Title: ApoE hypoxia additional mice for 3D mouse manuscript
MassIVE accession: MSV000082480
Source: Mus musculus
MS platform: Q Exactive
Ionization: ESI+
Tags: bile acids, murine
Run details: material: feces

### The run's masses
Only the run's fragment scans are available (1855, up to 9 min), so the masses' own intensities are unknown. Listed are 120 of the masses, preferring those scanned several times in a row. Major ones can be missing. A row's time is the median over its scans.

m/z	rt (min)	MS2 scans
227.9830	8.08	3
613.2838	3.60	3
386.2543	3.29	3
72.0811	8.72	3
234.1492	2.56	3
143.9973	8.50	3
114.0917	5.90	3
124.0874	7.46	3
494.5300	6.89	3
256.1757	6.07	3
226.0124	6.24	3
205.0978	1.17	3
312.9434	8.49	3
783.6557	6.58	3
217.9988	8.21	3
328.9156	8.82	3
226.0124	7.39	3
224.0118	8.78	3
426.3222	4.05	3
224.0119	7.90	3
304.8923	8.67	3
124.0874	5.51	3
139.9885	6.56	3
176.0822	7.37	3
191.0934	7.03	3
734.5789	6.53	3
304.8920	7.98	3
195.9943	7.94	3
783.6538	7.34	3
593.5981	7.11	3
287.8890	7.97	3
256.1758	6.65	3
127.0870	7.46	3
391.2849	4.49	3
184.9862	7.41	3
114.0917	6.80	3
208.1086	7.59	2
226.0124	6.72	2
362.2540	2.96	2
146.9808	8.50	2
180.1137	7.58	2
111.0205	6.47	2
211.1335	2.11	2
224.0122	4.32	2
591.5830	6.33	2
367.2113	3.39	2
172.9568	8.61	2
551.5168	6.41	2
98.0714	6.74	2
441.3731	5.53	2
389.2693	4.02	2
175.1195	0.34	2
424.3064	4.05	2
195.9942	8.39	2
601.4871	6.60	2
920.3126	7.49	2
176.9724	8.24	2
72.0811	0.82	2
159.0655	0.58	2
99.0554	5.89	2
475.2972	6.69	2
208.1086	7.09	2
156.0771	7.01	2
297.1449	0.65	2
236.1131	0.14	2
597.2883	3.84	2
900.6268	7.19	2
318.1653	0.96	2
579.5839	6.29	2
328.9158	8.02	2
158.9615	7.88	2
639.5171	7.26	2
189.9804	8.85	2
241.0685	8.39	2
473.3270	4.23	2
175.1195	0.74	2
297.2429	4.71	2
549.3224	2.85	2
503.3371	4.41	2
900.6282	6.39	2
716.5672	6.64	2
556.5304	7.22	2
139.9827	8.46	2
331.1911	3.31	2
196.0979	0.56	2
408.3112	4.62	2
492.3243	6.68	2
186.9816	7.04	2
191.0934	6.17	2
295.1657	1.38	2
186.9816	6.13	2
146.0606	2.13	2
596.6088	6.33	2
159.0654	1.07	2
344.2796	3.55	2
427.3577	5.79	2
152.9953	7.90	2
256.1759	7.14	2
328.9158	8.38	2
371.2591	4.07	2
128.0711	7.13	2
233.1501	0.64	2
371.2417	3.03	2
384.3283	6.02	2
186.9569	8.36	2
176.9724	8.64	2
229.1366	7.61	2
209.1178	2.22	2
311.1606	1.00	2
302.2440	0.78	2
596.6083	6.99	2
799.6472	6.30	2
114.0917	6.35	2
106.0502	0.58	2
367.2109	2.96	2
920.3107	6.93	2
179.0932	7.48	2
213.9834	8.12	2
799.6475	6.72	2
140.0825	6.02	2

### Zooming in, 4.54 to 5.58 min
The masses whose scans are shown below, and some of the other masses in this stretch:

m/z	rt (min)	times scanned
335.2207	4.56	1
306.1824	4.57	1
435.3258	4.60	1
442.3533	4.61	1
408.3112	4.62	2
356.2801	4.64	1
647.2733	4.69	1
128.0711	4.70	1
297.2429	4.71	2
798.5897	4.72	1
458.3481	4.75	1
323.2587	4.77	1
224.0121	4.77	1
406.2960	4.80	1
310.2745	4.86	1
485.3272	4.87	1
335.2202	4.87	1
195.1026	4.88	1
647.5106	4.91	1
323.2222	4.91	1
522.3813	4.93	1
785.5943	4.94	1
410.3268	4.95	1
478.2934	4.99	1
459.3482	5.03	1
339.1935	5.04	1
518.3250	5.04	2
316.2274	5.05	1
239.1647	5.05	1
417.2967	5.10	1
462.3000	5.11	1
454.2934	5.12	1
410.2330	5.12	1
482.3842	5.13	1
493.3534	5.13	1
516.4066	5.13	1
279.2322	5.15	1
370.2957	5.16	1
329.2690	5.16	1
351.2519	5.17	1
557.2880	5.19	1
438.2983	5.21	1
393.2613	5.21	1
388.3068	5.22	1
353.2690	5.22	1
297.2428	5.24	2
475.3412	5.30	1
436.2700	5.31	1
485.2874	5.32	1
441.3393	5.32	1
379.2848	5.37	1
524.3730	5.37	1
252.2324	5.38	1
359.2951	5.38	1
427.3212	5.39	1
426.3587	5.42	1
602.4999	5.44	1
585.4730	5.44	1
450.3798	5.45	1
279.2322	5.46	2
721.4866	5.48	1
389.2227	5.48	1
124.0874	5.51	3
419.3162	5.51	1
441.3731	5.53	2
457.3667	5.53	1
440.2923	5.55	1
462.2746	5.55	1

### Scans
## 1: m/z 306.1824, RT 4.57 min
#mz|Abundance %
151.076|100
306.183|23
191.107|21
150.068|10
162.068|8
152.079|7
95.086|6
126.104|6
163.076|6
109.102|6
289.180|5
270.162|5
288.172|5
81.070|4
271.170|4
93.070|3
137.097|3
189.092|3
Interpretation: Low-mass fragments fit 109.102 C8H13+, 95.086 C7H11+. Candidate ion formulas, none certain: C16H24N3O3+ 0.60. The first would be C16H23N3O3 as [M+H]+.

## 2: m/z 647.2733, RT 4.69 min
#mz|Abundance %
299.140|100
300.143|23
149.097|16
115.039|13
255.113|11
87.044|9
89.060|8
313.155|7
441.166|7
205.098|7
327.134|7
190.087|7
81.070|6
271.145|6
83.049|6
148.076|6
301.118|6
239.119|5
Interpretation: Low-mass fragments fit 149.097 C10H13O+, 115.039 C5H7O3+, 89.060 C4H9O2+, 87.044 C4H7O2+, 81.070 C6H9+.

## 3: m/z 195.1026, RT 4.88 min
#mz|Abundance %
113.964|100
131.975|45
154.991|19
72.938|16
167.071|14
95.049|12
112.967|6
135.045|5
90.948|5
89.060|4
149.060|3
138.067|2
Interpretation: Neutral losses: C2H4 to 167.071. Fragment formulas: 167.071 C9H11O3+, 135.045 C8H7O2+, 95.049 C6H7O+. Likely formula C11H14O3 ([M+H]+, ion C11H15O3+). Much of the strong signal is not assigned to this ion.

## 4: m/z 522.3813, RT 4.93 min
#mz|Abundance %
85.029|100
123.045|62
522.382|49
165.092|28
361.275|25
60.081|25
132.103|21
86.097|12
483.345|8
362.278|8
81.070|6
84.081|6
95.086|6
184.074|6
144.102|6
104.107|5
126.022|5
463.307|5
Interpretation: Fragment formulas: 361.275 C23H37O3+, 165.092 C10H13O2+, 132.103 C6H14NO2+, 123.045 C7H7O2+, 85.029 C4H5O2+, 60.081 C3H10N+. Likely formula C30H51NO6 ([M+H]+, ion C30H52NO6+). Estimated probability 0.82.
Possible structures for C30H51NO6 [M+H]+ (probability):
  C[N+](C)(C)CC(CC(=O)[O-])OC(=O)CCCCCCCCCCCCCCCCc1cc(O)cc(O)c1 (in silico) 0.13
  CC(CCCCCCCCCCCCCCc1cc(O)cc(O)c1)C(=O)OC(CC(=O)[O-])C[N+](C)(C)C (in silico) 0.04
  other 0.83

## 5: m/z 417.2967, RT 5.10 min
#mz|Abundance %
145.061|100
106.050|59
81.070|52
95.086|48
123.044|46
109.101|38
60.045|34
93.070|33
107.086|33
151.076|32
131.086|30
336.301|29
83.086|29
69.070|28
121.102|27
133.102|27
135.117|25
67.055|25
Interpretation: Likely formula C21H40N2O6 ([M+H]+, ion C21H41N2O6+). This scan alone may not settle the call. Estimated probability 0.91.
Possible structures for C21H40N2O6 [M+H]+ (probability):
  CCCCCCCCCCCCCC(O)CC(=O)NCC(=O)NC(CO)C(=O)O (in silico) 0.13
  CC(C)CCCCCCCCCCC(O)CC(=O)NCC(=O)NC(CO)C(=O)O (in silico) 0.05
  other 0.82

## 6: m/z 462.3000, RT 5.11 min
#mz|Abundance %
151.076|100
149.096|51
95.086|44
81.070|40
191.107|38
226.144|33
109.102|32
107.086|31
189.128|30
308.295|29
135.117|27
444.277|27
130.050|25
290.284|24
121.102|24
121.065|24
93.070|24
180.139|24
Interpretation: Tentative composition C23H45NO6P+. Another ion of the same compound would help confirm this. Estimated probability 0.53.

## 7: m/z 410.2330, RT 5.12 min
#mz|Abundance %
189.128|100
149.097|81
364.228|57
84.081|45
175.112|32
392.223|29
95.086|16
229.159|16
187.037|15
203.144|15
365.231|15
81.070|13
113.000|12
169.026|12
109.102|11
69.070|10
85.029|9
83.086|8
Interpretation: Neutral losses: H2O to 392.223, CH2O2 to 364.228. The ion is C25H32NO4+. This scan alone may not settle the call. Estimated probability 0.96.

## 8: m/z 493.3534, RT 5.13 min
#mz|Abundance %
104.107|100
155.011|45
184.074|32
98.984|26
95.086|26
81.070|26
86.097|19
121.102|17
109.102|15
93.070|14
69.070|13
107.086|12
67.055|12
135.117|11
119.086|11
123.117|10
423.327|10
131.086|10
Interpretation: Low-mass fragments fit 121.102 C9H13+, 104.107 C5H14NO+, 95.086 C7H11+, 86.097 C5H12N+, 81.070 C6H9+. Often a marker: 104.107 (choline); isomers are possible.

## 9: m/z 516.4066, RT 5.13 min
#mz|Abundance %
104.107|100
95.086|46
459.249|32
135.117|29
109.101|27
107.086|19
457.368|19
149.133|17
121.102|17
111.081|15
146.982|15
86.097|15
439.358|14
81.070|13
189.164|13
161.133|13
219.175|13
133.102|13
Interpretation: Tentative composition C32H54NO4+. Another ion of the same compound would help confirm this. Estimated probability 0.67.

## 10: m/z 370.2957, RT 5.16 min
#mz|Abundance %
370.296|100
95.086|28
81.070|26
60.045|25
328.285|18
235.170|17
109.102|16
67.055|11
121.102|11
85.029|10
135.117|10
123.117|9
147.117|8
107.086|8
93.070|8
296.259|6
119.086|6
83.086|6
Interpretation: Tentative composition C21H40NO4+. Estimated probability 0.57.

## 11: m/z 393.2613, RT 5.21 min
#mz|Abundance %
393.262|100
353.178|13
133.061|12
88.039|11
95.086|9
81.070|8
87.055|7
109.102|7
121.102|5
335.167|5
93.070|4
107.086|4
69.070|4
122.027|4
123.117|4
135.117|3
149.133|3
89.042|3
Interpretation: Low-mass fragments fit 109.102 C8H13+, 95.086 C7H11+, 88.039 C3H6NO2+, 87.055 C3H7N2O+, 81.070 C6H9+.

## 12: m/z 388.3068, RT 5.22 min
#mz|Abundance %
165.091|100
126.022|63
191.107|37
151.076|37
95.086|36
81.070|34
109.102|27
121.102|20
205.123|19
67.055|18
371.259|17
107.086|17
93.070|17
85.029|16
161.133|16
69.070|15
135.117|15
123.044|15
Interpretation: Tentative composition C21H42NO5+. Another ion of the same compound would help confirm this. Estimated probability 0.66.

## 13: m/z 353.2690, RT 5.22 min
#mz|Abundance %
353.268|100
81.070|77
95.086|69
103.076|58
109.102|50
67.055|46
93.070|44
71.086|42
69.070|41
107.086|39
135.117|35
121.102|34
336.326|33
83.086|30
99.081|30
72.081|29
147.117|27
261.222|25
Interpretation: Fragments: 95.086 C7H11+, 81.070 C6H9+. Tentatively the lipid MG 18:3 (C21H36O4, [M+H]+). Estimated probability 0.54.

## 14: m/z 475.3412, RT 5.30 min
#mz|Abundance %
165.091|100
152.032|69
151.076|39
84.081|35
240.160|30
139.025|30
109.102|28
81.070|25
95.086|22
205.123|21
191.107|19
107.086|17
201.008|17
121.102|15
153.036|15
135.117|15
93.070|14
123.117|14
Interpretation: Low-mass fragments fit 109.102 C8H13+, 107.086 C8H11+, 95.086 C7H11+, 84.081 C5H10N+, 81.070 C6H9+. Often a marker: 84.081 (lysine or pipecolate immonium); isomers are possible.

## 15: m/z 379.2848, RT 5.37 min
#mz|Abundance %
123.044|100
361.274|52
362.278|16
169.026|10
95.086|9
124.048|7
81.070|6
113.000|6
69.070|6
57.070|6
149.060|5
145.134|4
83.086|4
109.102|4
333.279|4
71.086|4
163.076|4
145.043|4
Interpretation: Assigned ions: 361.274 C23H37O3+, 123.044 C7H7O2+, 95.086 C7H11+, 81.070 C6H9+. The ion is C23H39O4+. Estimated probability 0.99.

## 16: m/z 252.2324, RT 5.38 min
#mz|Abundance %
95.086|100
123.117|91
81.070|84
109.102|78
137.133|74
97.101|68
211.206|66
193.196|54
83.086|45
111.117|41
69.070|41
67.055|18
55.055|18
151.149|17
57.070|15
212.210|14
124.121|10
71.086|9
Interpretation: Fragments: 123.117 C9H15+, 95.086 C7H11+. The ion is C16H30NO+. Estimated probability 0.97.

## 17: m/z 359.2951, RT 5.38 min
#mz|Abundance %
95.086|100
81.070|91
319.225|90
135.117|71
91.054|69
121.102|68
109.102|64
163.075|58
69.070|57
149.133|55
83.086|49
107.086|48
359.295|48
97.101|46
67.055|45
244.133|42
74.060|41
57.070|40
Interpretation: The ion is C24H39O2+. Estimated probability 0.99.

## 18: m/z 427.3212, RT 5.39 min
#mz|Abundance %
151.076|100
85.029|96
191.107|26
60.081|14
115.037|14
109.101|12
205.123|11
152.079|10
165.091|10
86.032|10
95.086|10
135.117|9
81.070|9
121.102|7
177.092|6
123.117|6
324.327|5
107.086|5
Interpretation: Assigned product ions: 151.076 C9H11O2+, 85.029 C4H5O2+. The ion is C28H43O3+. Estimated probability 0.97.
Possible structures for C28H42O3 [M+H]+ (probability):
  13'-Hydroxy-gamma-tocotrienol, CC(=CCCC(C)=CCCC(C)=CCCC1(C)CCc2cc(O)c(C)c(C)c2O1)CO 0.23
  CC(C)=CCCC(C)=CCCC(C)=CCCC(C)(O)CCC1=CC(=O)C(C)=C(C)C1=O 0.05
  CC(C)=CCCC(C)=CCCC(C)=CCCC1(C)CCc2c(C)c(OO)cc(C)c2O1 0.04
  CC(C)=CCCC(C)=CCCC(C)=CCCC1(C)CCc2cc(OO)c(C)c(C)c2O1 0.04
  other 0.64

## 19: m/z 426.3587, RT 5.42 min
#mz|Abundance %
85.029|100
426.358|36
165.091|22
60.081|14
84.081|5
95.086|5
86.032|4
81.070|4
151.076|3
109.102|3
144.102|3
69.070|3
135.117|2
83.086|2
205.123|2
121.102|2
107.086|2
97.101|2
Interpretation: Assigned ions: 165.091 C10H13O2+, 85.029 C4H5O2+. Level 3: CAR 18:1 | C25H47NO4 | [M+H]+.

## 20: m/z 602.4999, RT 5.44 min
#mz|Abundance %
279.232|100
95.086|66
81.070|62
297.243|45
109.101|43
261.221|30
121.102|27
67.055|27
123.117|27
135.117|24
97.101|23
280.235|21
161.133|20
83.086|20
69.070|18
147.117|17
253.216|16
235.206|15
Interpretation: Fragments: 297.243 C18H33O3+, 279.232 C18H31O2+, 95.086 C7H11+, 81.070 C6H9+. The ion is C34H68NO7+. Estimated probability 0.94.

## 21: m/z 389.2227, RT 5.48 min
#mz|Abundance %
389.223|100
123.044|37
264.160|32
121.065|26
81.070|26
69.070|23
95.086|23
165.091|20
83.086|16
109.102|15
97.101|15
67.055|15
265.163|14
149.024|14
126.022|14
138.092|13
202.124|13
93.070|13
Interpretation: Low-mass fragments fit 123.044 C7H7O2+, 121.065 C8H9O+, 95.086 C7H11+, 81.070 C6H9+, 69.070 C5H9+. Candidate ion formulas, none certain: C17H33N4O4S+ 0.21.

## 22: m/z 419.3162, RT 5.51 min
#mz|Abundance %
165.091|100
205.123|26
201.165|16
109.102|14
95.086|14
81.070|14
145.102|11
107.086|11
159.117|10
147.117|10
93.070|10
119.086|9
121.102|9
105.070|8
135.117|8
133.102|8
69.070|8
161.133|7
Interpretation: Likely formula C26H42O4 ([M+H]+, ion C26H43O4+). Estimated probability 0.74.
Possible structures for C26H42O4 [M+H]+ (probability):
  11'-Carboxy-alpha-chromanol, Cc1c(C)c2c(c(C)c1O)CCC(C)(CCCC(C)CCCC(C)CCC(=O)O)O2 0.23
  CCCCCCCCCCCCC1(C)CCc2c(c(C)c(C)c(OC)c2C(=O)O)O1 0.04
  other 0.73

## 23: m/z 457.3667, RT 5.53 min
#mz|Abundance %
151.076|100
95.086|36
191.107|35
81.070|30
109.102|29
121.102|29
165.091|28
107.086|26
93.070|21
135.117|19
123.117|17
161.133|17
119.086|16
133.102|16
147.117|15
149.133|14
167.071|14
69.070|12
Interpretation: Level 3: related to the [M+H-2H2O]+ ion of Protopanaxadiol, CC(C)=CCCC(C)(O)C1CCC2(C)C1C(O)CC1C3(C)CCC(O)C(C)(C)C3CCC12C, with +O2 (+31.9898 Da). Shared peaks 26, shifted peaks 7. Ion formula C30H49O3+. Probably two more oxygens; the site is not known. Treat the relationship as a lead only.

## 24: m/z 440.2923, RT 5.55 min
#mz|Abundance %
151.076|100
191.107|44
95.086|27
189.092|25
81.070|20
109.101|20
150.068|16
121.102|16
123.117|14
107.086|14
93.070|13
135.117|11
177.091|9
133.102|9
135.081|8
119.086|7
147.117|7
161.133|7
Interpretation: Low-mass fragments fit 123.117 C9H15+, 121.102 C9H13+, 109.101 C8H13+, 95.086 C7H11+, 81.070 C6H9+. Candidate ion formulas, none certain: C24H43NO4P+ 0.33; C26H38N3O3+ 0.13.

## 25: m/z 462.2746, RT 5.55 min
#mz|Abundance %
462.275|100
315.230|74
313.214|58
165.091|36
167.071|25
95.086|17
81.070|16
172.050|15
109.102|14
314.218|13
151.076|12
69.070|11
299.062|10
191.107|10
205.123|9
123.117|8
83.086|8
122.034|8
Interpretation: Low-mass fragments fit 123.117 C9H15+, 109.102 C8H13+, 95.086 C7H11+, 81.070 C6H9+, 69.070 C5H9+.

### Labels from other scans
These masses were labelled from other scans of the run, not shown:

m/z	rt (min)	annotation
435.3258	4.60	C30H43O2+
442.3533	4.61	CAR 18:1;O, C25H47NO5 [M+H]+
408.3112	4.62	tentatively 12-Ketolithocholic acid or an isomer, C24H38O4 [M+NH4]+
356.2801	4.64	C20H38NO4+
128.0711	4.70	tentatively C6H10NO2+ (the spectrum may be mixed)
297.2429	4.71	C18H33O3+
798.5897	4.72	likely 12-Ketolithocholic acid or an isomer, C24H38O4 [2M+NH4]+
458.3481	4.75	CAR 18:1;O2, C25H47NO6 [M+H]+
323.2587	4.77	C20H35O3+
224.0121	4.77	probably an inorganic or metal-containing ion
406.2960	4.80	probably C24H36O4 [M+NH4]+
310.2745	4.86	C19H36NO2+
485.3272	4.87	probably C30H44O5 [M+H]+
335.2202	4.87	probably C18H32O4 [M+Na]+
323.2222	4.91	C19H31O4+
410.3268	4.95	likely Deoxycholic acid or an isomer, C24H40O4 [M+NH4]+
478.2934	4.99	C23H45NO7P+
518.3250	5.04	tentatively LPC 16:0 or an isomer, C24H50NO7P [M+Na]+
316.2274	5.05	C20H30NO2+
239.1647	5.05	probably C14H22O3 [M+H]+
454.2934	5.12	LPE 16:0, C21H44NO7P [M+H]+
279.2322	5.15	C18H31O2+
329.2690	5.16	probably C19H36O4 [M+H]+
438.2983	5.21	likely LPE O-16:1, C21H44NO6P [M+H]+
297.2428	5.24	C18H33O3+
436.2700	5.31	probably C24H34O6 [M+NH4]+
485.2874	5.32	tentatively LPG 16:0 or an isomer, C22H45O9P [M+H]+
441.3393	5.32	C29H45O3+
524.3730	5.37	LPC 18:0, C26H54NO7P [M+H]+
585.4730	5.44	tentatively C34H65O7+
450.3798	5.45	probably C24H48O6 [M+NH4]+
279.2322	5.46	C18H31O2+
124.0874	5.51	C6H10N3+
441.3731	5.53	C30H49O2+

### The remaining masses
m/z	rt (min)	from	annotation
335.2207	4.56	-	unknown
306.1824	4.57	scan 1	unknown
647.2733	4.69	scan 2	unknown
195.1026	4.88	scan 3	probably C11H14O3 [M+H]+ (the spectrum may be mixed)
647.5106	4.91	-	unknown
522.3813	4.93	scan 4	probably C30H51NO6 [M+H]+
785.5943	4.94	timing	probably [2M+H]+ of the molecule that gives 410.3268 (likely Deoxycholic acid or an isomer)
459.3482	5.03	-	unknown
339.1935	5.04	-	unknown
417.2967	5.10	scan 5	probably C21H40N2O6 [M+H]+
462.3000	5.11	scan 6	tentatively C23H45NO6P+
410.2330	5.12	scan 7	probably C25H32NO4+
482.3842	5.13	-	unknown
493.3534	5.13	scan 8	unknown
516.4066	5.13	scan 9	tentatively C32H54NO4+
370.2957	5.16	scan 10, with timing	probably [M+NH4]+ of the molecule that gives 353.2690 (tentatively MG 18:3)
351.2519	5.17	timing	probably [M+Na]+ of the molecule that gives 329.2690 (C19H36O4)
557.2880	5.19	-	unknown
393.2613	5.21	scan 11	unknown
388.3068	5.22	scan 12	tentatively C21H42NO5+
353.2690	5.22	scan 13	tentatively MG 18:3, C21H36O4 [M+H]+
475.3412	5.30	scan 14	unknown
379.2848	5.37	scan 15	C23H39O4+
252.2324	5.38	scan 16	C16H30NO+
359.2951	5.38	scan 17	C24H39O2+
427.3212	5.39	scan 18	C28H43O3+
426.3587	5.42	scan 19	CAR 18:1, C25H47NO4 [M+H]+
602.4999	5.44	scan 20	C34H68NO7+
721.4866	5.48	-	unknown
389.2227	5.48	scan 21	unknown
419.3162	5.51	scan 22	probably C26H42O4 [M+H]+
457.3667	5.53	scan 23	C30H49O3+
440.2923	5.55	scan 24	unknown
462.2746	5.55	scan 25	unknown

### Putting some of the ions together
- At 4.95 min, 2 masses probably come from one molecule, likely Deoxycholic acid or an isomer (C24H40O4): 410.3268 [M+NH4]+ and 785.5943 [2M+H]+.
- At 5.16 min, 2 masses probably come from one molecule, C19H36O4: 329.2690 [M+H]+ and 351.2519 [M+Na]+.
- At 5.22 min, 2 masses probably come from one molecule, tentatively MG 18:3 (C21H36O4): 353.2690 [M+H]+ and 370.2957 [M+NH4]+.